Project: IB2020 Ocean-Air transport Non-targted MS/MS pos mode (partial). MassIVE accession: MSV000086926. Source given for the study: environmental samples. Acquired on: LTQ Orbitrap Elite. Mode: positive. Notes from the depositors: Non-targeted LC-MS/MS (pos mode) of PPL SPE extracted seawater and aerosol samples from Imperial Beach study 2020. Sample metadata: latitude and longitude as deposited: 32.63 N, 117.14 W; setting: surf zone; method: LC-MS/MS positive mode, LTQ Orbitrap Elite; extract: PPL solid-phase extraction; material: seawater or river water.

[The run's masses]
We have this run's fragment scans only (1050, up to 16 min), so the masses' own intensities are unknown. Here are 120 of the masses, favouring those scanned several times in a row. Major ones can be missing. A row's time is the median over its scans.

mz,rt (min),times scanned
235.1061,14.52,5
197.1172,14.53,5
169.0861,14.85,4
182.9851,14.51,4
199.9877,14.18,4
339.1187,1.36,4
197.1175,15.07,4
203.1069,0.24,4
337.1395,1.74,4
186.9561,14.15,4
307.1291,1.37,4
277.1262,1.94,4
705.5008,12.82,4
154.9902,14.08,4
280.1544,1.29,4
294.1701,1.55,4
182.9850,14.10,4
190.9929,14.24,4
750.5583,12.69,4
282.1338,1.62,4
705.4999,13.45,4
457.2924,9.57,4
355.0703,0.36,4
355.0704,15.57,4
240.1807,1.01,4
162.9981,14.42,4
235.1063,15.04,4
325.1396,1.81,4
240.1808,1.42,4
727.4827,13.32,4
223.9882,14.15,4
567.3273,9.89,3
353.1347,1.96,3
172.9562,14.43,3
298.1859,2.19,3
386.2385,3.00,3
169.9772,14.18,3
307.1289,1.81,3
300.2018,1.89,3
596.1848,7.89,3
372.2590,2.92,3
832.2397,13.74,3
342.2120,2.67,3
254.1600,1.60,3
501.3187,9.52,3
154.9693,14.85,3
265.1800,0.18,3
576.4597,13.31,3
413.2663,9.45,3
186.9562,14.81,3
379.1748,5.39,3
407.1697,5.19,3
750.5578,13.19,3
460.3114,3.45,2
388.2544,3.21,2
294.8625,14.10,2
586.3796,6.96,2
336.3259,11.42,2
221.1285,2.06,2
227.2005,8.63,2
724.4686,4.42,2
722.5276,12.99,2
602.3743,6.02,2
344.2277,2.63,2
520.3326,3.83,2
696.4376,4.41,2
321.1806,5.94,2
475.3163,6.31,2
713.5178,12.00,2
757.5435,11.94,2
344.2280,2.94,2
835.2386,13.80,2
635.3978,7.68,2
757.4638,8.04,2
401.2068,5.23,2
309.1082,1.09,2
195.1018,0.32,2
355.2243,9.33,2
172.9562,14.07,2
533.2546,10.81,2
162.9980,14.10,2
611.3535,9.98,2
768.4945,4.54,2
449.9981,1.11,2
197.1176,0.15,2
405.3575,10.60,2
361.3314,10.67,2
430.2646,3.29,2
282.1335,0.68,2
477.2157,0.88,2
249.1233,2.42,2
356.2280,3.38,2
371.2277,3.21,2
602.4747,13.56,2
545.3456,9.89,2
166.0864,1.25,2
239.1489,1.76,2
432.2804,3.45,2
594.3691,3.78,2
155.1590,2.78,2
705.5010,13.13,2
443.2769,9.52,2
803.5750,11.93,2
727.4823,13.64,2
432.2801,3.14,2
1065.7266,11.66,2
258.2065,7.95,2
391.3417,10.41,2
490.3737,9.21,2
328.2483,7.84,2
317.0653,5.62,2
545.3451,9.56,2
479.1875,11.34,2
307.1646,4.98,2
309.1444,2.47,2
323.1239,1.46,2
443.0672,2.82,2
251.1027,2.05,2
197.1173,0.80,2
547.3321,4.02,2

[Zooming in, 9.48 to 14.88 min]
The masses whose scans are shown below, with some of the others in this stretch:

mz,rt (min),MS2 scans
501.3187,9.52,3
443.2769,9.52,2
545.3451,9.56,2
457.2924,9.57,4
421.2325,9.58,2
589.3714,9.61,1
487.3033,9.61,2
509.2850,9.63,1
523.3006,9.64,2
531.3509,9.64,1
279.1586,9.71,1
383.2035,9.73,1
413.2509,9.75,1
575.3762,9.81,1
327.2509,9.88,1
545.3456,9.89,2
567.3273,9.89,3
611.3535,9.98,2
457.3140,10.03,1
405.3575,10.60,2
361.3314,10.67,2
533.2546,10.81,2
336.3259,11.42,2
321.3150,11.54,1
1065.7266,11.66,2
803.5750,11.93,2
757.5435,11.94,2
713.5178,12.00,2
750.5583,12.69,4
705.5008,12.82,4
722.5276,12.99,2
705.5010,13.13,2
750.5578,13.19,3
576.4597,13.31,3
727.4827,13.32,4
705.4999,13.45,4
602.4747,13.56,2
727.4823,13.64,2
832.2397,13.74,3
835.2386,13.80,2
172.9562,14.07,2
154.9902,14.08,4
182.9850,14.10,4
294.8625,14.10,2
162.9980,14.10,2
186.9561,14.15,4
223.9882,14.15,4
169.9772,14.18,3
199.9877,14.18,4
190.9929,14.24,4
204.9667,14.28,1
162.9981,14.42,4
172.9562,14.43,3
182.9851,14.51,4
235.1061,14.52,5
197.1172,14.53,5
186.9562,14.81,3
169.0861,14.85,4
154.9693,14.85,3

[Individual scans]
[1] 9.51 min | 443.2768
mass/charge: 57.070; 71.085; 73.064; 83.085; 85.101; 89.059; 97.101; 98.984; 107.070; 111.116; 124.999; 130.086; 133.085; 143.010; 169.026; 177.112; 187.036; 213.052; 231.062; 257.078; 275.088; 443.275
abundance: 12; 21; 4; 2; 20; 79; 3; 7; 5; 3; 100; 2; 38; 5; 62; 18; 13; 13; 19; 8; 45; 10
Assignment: [M+H]+ of C20H43O8P; a weak lead is CCCCCCCCCCCCOCCOCCOCCOCCOP(=O)(O)O or something close to it.
Annotated peaks: 57.070: C4H9+ | 71.085: C5H11+ | 85.101: C6H13+ | 89.059: C4H9O2+ | 98.984: H4O4P+ | 107.070: C4H11O3+ | 124.999: C2H6O4P+ | 133.085: C6H13O3+ | 143.010: C2H8O5P+ | 169.026: C4H10O5P+ | 177.112: C8H17O4+ | 187.036: C4H12O6P+ | 213.052: C6H14O6P+ | 231.062: C6H16O7P+ | 257.078: C8H18O7P+ loss of C12H26O | 275.088: C8H20O8P+ loss of C12H24 | 443.275: precursor

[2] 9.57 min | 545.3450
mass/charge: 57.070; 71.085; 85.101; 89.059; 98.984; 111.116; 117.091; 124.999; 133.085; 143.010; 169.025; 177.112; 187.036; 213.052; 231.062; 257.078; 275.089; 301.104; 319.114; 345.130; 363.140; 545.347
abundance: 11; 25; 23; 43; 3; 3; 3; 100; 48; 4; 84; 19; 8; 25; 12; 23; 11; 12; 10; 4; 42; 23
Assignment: [M+H]+ of C25H53O10P; a weak lead is CCCCCCCCCCCCCOCCOCCOCCOCCOCCOCCOP(=O)(O)O or something close to it. Likely class: Organic phosphoric acids and derivatives.
Chance of each structure for C25H53O10P [M+H]+: CCCCCCCCCCCCCOCCOCCOCCOCCOCCOCCOP(=O)(O)O, p=0.18 | CC(C)CCCCCCCCCCOCCOCCOCCOCCOCCOCCOP(=O)(O)O, p=0.08 | none of these, p=0.74
Annotated peaks: 57.070: C4H9+ | 71.085: C5H11+ | 85.101: C6H13+ | 89.059: C4H9O2+ | 124.999: C2H6O4P+ | 133.085: C6H13O3+ | 169.025: C4H10O5P+ | 177.112: C8H17O4+ | 187.036: C4H12O6P+ | 213.052: C6H14O6P+ | 231.062: C6H16O7P+ | 257.078: C8H18O7P+ | 275.089: C8H20O8P+ | 301.104: C10H22O8P+ | 319.114: C10H24O9P+ | 345.130: C12H26O9P+ | 363.140: C12H28O10P+ loss of C13H26 | 545.347: precursor

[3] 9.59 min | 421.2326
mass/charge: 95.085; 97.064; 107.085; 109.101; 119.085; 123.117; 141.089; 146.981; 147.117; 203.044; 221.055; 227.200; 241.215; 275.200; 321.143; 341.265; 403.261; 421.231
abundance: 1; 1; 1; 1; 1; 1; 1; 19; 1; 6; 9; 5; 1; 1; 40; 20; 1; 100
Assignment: [M+Na]+ of C18H39O7P; probably Tri(butoxyethyl)phosphate, CCCCOCCOP(=O)(OCCOCCCC)OCCOCCCC or a near isomer.
Chance of each structure for C18H39O7P [M+Na]+: Tri(butoxyethyl)phosphate, CCCCOCCOP(=O)(OCCOCCCC)OCCOCCCC, p=0.32 | tris(6-hydroxyhexyl) phosphate, O=P(OCCCCCCO)(OCCCCCCO)OCCCCCCO, p=0.14 | tris[2-(2-methylpropoxy)ethyl] phosphate, CC(C)COCCOP(=O)(OCCOCC(C)C)OCCOCC(C)C, p=0.05 | none of these, p=0.49
Annotated peaks: 146.981: C2H5NaO4P+ | 203.044: C6H13NaO4P+ | 221.055: C6H15NaO5P+ | 227.200: C14H27O2+ | 321.143: C12H27NaO6P+ loss of C6H12O | 341.265: C18H38NaO4+ loss of HPO3 | 421.231: precursor

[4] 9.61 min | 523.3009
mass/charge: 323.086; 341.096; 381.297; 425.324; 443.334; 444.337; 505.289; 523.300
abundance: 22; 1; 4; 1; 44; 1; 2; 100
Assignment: Likely formula C23H49O9P ([M+Na]+, ion C23H49NaO9P+).
Chance of each structure for C23H49O9P [M+Na]+: CCCCCCCCCCCCCOCCOCCOCCOCCOCCOP(=O)(O)O, p=0.32 | CC(C)CCCCCCCCCCOCCOCCOCCOCCOCCOP(=O)(O)O (in silico), p=0.05 | none of these, p=0.63
Annotated peaks: 323.086: C10H21NaO8P+ | 381.297: C21H42NaO4+ loss of C2H7O5P | 443.334: C23H48NaO6+ loss of HPO3 | 505.289: C23H47NaO8P+ loss of H2O | 523.300: precursor

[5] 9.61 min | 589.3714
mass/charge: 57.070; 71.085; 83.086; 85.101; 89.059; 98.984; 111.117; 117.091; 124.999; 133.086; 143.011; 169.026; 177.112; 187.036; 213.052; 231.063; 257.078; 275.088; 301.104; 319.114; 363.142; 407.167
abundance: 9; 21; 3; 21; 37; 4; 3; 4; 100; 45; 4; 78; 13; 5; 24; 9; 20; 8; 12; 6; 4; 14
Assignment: Likely formula C27H57O11P ([M+H]+, ion C27H58O11P+). Likely class: Organic phosphoric acids and derivatives.
Chance of each structure for C27H57O11P [M+H]+: CCCCCCCCCCCCCOCCOCCOCCOCCOCCOCCOCCOP(=O)(O)O (in silico), p=0.06 | CC(C)CCCCCCCCCCOCCOCCOCCOCCOCCOCCOCCOP(=O)(O)O (in silico), p=0.04 | none of these, p=0.90
Annotated peaks: 57.070: C4H9+ | 71.085: C5H11+ | 85.101: C6H13+ | 89.059: C4H9O2+ | 98.984: H4O4P+ | 124.999: C2H6O4P+ | 133.086: C6H13O3+ | 169.026: C4H10O5P+ | 177.112: C8H17O4+ | 187.036: C4H12O6P+ | 213.052: C6H14O6P+ | 231.063: C6H16O7P+ | 257.078: C8H18O7P+ | 275.088: C8H20O8P+ | 301.104: C10H22O8P+ | 319.114: C10H24O9P+ | 407.167: C14H32O11P+ loss of C13H26

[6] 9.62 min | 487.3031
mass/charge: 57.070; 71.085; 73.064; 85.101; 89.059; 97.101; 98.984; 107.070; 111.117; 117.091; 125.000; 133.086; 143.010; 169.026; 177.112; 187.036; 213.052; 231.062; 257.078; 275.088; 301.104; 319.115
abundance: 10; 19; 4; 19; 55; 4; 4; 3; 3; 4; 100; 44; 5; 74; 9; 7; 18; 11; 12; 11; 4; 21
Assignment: [M+H]+ of C22H47O9P; a weak lead is CCCCCCCCCCCCOCCOCCOCCOCCOCCOP(=O)(O)O or something close to it. Likely class: Organic phosphoric acids and derivatives.
Annotated peaks: 57.070: C4H9+ | 71.085: C5H11+ | 85.101: C6H13+ | 89.059: C4H9O2+ | 97.101: C7H13+ | 117.091: C6H13O2+ | 125.000: C2H6O4P+ | 133.086: C6H13O3+ | 143.010: C2H8O5P+ | 169.026: C4H10O5P+ | 177.112: C8H17O4+ | 187.036: C4H12O6P+ | 213.052: C6H14O6P+ | 231.062: C6H16O7P+ | 257.078: C8H18O7P+ | 275.088: C8H20O8P+ | 301.104: C10H22O8P+ loss of C12H26O | 319.115: C10H24O9P+ loss of C12H24

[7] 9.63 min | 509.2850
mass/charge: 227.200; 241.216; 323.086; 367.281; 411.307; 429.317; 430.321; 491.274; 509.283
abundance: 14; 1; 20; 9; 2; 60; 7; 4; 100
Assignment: Elutes with scan 6, and the two masses fit one molecule, C22H47O9P, as [M+H]+ there and [M+Na]+ here. [M+Na]+ of C22H47O9P; a weak lead is CCCCCCCCCCCCOCCOCCOCCOCCOCCOP(=O)(O)O or something close to it.
Annotated peaks: 227.200: C14H27O2+ | 323.086: C10H21NaO8P+ loss of C12H26O | 367.281: C20H40NaO4+ loss of C2H7O5P | 429.317: C22H46NaO6+ loss of HPO3 | 491.274: C22H45NaO8P+ loss of H2O | 509.283: precursor

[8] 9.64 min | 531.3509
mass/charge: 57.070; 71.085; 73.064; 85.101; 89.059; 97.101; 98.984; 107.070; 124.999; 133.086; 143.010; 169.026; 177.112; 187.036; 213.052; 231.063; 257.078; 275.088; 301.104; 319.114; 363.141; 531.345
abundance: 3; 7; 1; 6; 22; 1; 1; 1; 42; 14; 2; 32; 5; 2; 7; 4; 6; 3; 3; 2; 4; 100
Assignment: By mass alone: 133.086 C6H13O3+, 89.059 C4H9O2+, 85.101 C6H13+, 71.085 C5H11+, 57.070 C4H9+.

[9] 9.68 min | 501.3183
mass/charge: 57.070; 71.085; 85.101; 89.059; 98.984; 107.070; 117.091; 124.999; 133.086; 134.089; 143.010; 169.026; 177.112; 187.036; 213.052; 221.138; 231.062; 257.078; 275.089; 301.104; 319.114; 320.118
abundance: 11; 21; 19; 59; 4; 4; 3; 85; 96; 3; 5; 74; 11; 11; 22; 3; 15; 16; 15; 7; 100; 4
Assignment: [M+H]+ of C23H49O9P; a weak lead is CCCCCCCCCCCCCOCCOCCOCCOCCOCCOP(=O)(O)O or something close to it. Likely class: Organic phosphoric acids and derivatives.
Chance of each structure for C23H49O9P [M+H]+: CCCCCCCCCCCCCOCCOCCOCCOCCOCCOP(=O)(O)O, p=0.21 | none of these, p=0.79
Annotated peaks: 57.070: C4H9+ | 71.085: C5H11+ | 85.101: C6H13+ | 89.059: C4H9O2+ | 107.070: C4H11O3+ | 124.999: C2H6O4P+ | 133.086: C6H13O3+ | 143.010: C2H8O5P+ | 169.026: C4H10O5P+ | 177.112: C8H17O4+ | 187.036: C4H12O6P+ | 213.052: C6H14O6P+ | 231.062: C6H16O7P+ | 257.078: C8H18O7P+ | 275.089: C8H20O8P+ | 301.104: C10H22O8P+ | 319.114: C10H24O9P+ loss of C13H26

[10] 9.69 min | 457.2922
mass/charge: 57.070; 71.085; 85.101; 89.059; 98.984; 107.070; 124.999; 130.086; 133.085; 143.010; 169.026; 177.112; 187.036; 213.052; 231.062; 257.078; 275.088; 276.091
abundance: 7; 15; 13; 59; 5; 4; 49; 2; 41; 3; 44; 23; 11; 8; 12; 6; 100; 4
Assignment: [M+H]+ of C21H45O8P; a weak lead is CCCCCCCCCCCCCOCCOCCOCCOCCOP(=O)(O)O or something close to it. Likely class: Organic phosphoric acids and derivatives.
Chance of each structure for C21H45O8P [M+H]+: CCCCCCCCCCCCCOCCOCCOCCOCCOP(=O)(O)O, p=0.32 | CC(C)CCCCCCCCCCOCCOCCOCCOCCOP(=O)(O)O (in silico), p=0.03 | none of these, p=0.65
Annotated peaks: 57.070: C4H9+ | 71.085: C5H11+ | 85.101: C6H13+ | 89.059: C4H9O2+ | 98.984: H4O4P+ | 107.070: C4H11O3+ | 124.999: C2H6O4P+ | 133.085: C6H13O3+ | 169.026: C4H10O5P+ | 177.112: C8H17O4+ | 187.036: C4H12O6P+ | 213.052: C6H14O6P+ | 231.062: C6H16O7P+ | 257.078: C8H18O7P+ | 275.088: C8H20O8P+ loss of C13H26

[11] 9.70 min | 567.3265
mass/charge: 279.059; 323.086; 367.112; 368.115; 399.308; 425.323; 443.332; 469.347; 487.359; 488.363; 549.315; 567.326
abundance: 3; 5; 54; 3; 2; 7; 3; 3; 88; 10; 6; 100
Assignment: Ion formula probably C25H53NaO10P+.
Chance of each structure for C25H53O10P [M+Na]+: CCCCCCCCCCCCCOCCOCCOCCOCCOCCOCCOP(=O)(O)O, p=0.33 | CC(C)CCCCCCCCCCOCCOCCOCCOCCOCCOCCOP(=O)(O)O, p=0.05 | none of these, p=0.62
Annotated peaks: 323.086: C10H21NaO8P+ | 367.112: C12H25NaO9P+ | 425.323: C23H46NaO5+ loss of C2H7O5P | 487.359: C25H52NaO7+ loss of HPO3 | 549.315: C25H51NaO9P+ loss of H2O | 567.326: precursor

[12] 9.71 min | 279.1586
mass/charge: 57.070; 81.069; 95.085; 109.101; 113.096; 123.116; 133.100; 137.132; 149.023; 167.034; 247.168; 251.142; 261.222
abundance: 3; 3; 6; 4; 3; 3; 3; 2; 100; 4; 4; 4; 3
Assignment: Likely formula C16H22O4 ([M+H]+, ion C16H23O4+). Likely class: Benzene and substituted derivatives.
Annotated peaks: 95.085: C7H11+ loss of C9H12O4 | 109.101: C8H13+ loss of C8H10O4 | 149.023: C8H5O3+ loss of C8H18O | 167.034: C8H7O4+ loss of C8H16

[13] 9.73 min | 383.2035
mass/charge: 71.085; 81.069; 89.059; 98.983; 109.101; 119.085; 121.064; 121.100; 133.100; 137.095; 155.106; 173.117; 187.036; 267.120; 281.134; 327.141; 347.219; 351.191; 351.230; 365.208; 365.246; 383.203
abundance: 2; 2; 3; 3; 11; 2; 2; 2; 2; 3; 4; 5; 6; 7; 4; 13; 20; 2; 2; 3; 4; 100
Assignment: Composition C18H32NaO7+; not identified further.
Annotated peaks: 71.085: C5H11+ | 81.069: C6H9+ | 89.059: C4H9O2+ | 109.101: C8H13+ | 119.085: C9H11+ | 121.064: C8H9O+ | 121.100: C9H13+ | 133.100: C10H13+ | 137.095: C9H13O+ | 155.106: C9H15O2+ | 173.117: C9H17O3+ | 267.120: C12H20NaO5+ loss of C6H12O2 | 327.141: C14H24NaO7+ loss of C4H8 | 383.203: precursor

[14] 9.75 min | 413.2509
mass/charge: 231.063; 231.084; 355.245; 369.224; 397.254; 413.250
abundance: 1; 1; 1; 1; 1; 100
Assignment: Ion formula probably C20H38NaO7+.

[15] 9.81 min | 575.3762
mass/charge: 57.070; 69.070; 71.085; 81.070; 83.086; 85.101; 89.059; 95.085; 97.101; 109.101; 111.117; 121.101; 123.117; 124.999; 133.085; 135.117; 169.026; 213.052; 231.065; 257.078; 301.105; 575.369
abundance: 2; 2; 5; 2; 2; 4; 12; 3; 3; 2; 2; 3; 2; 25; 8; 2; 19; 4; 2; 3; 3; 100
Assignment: By mass alone: 135.117 C10H15+, 133.085 C6H13O3+, 123.117 C9H15+, 121.101 C9H13+, 109.101 C8H13+, 97.101 C7H13+, 95.085 C7H11+, 89.059 C4H9O2+, 85.101 C6H13+, 83.086 C6H11+, 81.070 C6H9+, 71.085 C5H11+, 69.070 C5H9+, 57.070 C4H9+. Tentative formulas, best first: C28H56NaO10+, score 0.23.

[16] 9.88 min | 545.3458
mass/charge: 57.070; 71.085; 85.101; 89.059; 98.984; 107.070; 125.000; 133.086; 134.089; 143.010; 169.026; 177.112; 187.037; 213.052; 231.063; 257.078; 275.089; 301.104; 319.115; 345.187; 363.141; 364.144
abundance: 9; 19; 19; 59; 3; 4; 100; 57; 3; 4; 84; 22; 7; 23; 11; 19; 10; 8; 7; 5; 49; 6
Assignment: [M+H]+ of C25H53O10P; a weak lead is CCCCCCCCCCCCCOCCOCCOCCOCCOCCOCCOP(=O)(O)O or something close to it. Likely class: Organic phosphoric acids and derivatives.
Chance of each structure for C25H53O10P [M+H]+: CCCCCCCCCCCCCOCCOCCOCCOCCOCCOCCOP(=O)(O)O, p=0.18 | CC(C)CCCCCCCCCCOCCOCCOCCOCCOCCOCCOP(=O)(O)O, p=0.08 | none of these, p=0.74
Annotated peaks: 57.070: C4H9+ | 71.085: C5H11+ | 85.101: C6H13+ | 89.059: C4H9O2+ | 107.070: C4H11O3+ | 125.000: C2H6O4P+ | 133.086: C6H13O3+ | 143.010: C2H8O5P+ | 169.026: C4H10O5P+ | 177.112: C8H17O4+ | 187.037: C4H12O6P+ | 213.052: C6H14O6P+ | 231.063: C6H16O7P+ | 257.078: C8H18O7P+ | 275.089: C8H20O8P+ | 301.104: C10H22O8P+ | 319.115: C10H24O9P+ | 363.141: C12H28O10P+ loss of C13H26

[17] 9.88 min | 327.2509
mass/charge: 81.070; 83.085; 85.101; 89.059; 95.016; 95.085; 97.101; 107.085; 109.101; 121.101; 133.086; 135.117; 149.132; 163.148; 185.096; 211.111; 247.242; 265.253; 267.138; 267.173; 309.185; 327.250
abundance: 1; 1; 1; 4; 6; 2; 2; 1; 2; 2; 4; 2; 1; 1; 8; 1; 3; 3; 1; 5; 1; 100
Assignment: Ion formula probably C17H36NaO4+. Another ion of the same compound would help confirm this.

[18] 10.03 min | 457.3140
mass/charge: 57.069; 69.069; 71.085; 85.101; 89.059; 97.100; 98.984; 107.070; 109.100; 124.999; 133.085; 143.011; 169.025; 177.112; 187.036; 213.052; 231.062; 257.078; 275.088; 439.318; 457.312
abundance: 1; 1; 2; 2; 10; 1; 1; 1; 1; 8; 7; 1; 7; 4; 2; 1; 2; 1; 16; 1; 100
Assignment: By mass alone: 133.085 C6H13O3+, 89.059 C4H9O2+, 85.101 C6H13+, 71.085 C5H11+, 57.069 C4H9+.

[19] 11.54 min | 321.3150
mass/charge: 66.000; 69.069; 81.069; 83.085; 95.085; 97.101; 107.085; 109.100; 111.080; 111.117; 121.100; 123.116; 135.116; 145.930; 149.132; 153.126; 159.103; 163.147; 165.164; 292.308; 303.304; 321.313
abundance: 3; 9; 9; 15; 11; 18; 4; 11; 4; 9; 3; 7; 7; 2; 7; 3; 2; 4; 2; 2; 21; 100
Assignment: Probably FA 22:1, C22H42O2, as [M+H-H2O]+.
Annotated peaks: 69.069: C5H9+ | 81.069: C6H9+ | 83.085: C6H11+ | 95.085: C7H11+ | 97.101: C7H13+ | 107.085: C8H11+ | 109.100: C8H13+ | 111.080: C7H11O+ | 111.117: C8H15+ | 121.100: C9H13+ | 123.116: C9H15+ loss of C13H26O | 135.116: C10H15+ loss of C12H26O | 149.132: C11H17+ loss of C11H24O | 153.126: C10H17O+ loss of C12H24 | 163.147: C12H19+ loss of C10H22O | 165.164: C12H21+ loss of C10H20O | 303.304: C22H39+ loss of H2O | 321.313: precursor

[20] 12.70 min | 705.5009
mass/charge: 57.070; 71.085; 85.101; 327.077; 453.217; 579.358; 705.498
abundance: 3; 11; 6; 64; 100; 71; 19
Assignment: Ion formula probably C45H70O4P+. Likely class: Organic phosphoric acids and derivatives.
Chance of each structure for C45H69O4P [M+H]+: tris(2-nonylphenyl) phosphate, CCCCCCCCCc1ccccc1OP(=O)(Oc1ccccc1CCCCCCCCC)Oc1ccccc1CCCCCCCCC, p=0.09 | tris[2-(7-methyloctyl)phenyl] phosphate, CC(C)CCCCCCc1ccccc1OP(=O)(Oc1ccccc1CCCCCCC(C)C)Oc1ccccc1CCCCCCC(C)C, p=0.07 | tris(4-nonylphenyl) phosphate, CCCCCCCCCc1ccc(OP(=O)(Oc2ccc(CCCCCCCCC)cc2)Oc2ccc(CCCCCCCCC)cc2)cc1, p=0.07 | CCCCCCC(C)(C)c1ccc(OP(=O)(Oc2ccc(C(C)(C)CCCCCC)cc2)Oc2ccc(C(C)(C)CCCCCC)cc2)cc1 (in silico), p=0.04 | none of these, p=0.73
Annotated peaks: 71.085: C5H11+ | 85.101: C6H13+ | 327.077: C18H16O4P+ | 453.217: C27H34O4P+ | 579.358: C36H52O4P+ loss of C9H18 | 705.498: precursor

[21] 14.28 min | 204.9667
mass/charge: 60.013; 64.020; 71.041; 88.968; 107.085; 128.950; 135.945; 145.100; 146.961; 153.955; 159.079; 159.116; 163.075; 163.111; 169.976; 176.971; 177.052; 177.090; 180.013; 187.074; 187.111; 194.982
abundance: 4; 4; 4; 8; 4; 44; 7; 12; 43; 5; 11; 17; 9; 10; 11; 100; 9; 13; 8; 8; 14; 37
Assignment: Reads as inorganic or metal-containing ion.

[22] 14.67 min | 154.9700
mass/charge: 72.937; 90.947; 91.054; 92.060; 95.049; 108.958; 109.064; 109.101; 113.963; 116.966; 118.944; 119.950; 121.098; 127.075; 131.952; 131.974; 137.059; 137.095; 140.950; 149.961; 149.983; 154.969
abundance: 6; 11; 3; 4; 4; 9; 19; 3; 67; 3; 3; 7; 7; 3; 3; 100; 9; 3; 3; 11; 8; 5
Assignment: Reads as inorganic or metal-containing ion.

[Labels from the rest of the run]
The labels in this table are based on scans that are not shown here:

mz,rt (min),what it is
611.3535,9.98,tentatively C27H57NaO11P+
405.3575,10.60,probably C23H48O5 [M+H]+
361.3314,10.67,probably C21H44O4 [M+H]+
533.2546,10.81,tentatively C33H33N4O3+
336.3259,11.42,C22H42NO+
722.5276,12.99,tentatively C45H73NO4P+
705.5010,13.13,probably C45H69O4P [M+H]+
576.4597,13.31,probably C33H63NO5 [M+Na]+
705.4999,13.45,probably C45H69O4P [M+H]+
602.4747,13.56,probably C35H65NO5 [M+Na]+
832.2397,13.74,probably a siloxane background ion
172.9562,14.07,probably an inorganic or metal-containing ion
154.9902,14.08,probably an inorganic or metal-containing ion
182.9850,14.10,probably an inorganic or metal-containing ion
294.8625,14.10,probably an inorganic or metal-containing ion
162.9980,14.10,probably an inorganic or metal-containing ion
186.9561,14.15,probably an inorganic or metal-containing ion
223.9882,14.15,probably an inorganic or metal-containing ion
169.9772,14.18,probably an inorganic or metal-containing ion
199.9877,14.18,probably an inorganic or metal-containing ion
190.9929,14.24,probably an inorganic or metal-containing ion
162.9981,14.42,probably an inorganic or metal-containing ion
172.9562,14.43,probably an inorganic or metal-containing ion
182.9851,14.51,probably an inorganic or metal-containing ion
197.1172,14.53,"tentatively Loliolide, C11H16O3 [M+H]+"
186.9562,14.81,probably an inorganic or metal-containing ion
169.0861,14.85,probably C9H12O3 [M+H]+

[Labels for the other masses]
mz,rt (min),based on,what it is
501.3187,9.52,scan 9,"tentatively CCCCCCCCCCCCCOCCOCCOCCOCCOCCOP(=O)(O)O or an isomer, C23H49O9P [M+H]+, usually a lab contaminant"
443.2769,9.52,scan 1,"tentatively CCCCCCCCCCCCOCCOCCOCCOCCOP(=O)(O)O or an isomer, C20H43O8P [M+H]+, usually a lab contaminant"
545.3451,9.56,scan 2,"tentatively CCCCCCCCCCCCCOCCOCCOCCOCCOCCOCCOP(=O)(O)O or an isomer, C25H53O10P [M+H]+, usually a lab contaminant"
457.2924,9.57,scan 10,"tentatively CCCCCCCCCCCCCOCCOCCOCCOCCOP(=O)(O)O or an isomer, C21H45O8P [M+H]+, usually a lab contaminant"
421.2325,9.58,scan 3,"likely Tri(butoxyethyl)phosphate or an isomer, C18H39O7P [M+Na]+, usually a lab contaminant"
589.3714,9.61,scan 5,"probably C27H57O11P [M+H]+, in a PEG-type series, so probably a contaminant"
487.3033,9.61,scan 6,"tentatively CCCCCCCCCCCCOCCOCCOCCOCCOCCOP(=O)(O)O or an isomer, C22H47O9P [M+H]+, usually a lab contaminant"
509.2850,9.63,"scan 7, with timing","probably [M+Na]+ of the molecule that gives 487.3033 (tentatively CCCCCCCCCCCCOCCOCCOCCOCCOCCOP(=O)(O)O or an isomer), usually a lab contaminant"
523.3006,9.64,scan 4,probably C23H49O9P [M+Na]+
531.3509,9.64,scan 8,unassigned
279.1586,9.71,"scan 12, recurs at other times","probably C16H22O4 [M+H]+ (perhaps background, or a peak's tail)"
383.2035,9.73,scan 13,C18H32NaO7+
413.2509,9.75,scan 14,tentatively C20H38NaO7+
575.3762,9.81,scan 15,unassigned
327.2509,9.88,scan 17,tentatively C17H36NaO4+
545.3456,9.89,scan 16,"tentatively CCCCCCCCCCCCCOCCOCCOCCOCCOCCOCCOP(=O)(O)O or an isomer, C25H53O10P [M+H]+, usually a lab contaminant"
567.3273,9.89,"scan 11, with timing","probably [M+Na]+ of the molecule that gives 545.3456 (tentatively CCCCCCCCCCCCCOCCOCCOCCOCCOCCOCCOP(=O)(O)O or an isomer), usually a lab contaminant"
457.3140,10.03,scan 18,unassigned
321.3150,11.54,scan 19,"likely FA 22:1, C22H42O2 [M+H-H2O]+"
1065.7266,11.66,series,"probably a PEG-type polymer or detergent, in a series with steps of C2H4O"
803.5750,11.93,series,"probably a PEG-type polymer or detergent, in a series with steps of C2H4O"
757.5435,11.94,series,"probably a PEG-type polymer or detergent, in a series with steps of C2H4O"
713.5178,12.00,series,"probably a PEG-type polymer or detergent, in a series with steps of C2H4O"
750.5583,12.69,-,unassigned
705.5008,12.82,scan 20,tentatively C45H70O4P+
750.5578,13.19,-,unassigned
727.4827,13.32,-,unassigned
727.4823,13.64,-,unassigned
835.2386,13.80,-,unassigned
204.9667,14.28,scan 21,probably an inorganic or metal-containing ion
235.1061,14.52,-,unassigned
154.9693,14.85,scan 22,probably an inorganic or metal-containing ion

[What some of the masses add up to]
- At 9.61 min, 2 masses probably come from one molecule, tentatively CCCCCCCCCCCCOCCOCCOCCOCCOCCOP(=O)(O)O or an isomer (C22H47O9P), usually a lab contaminant: 487.3033 [M+H]+ and 509.2850 [M+Na]+.
- At 9.89 min, 2 masses probably come from one molecule, tentatively CCCCCCCCCCCCCOCCOCCOCCOCCOCCOCCOP(=O)(O)O or an isomer (C25H53O10P), usually a lab contaminant: 545.3456 [M+H]+ and 567.3273 [M+Na]+.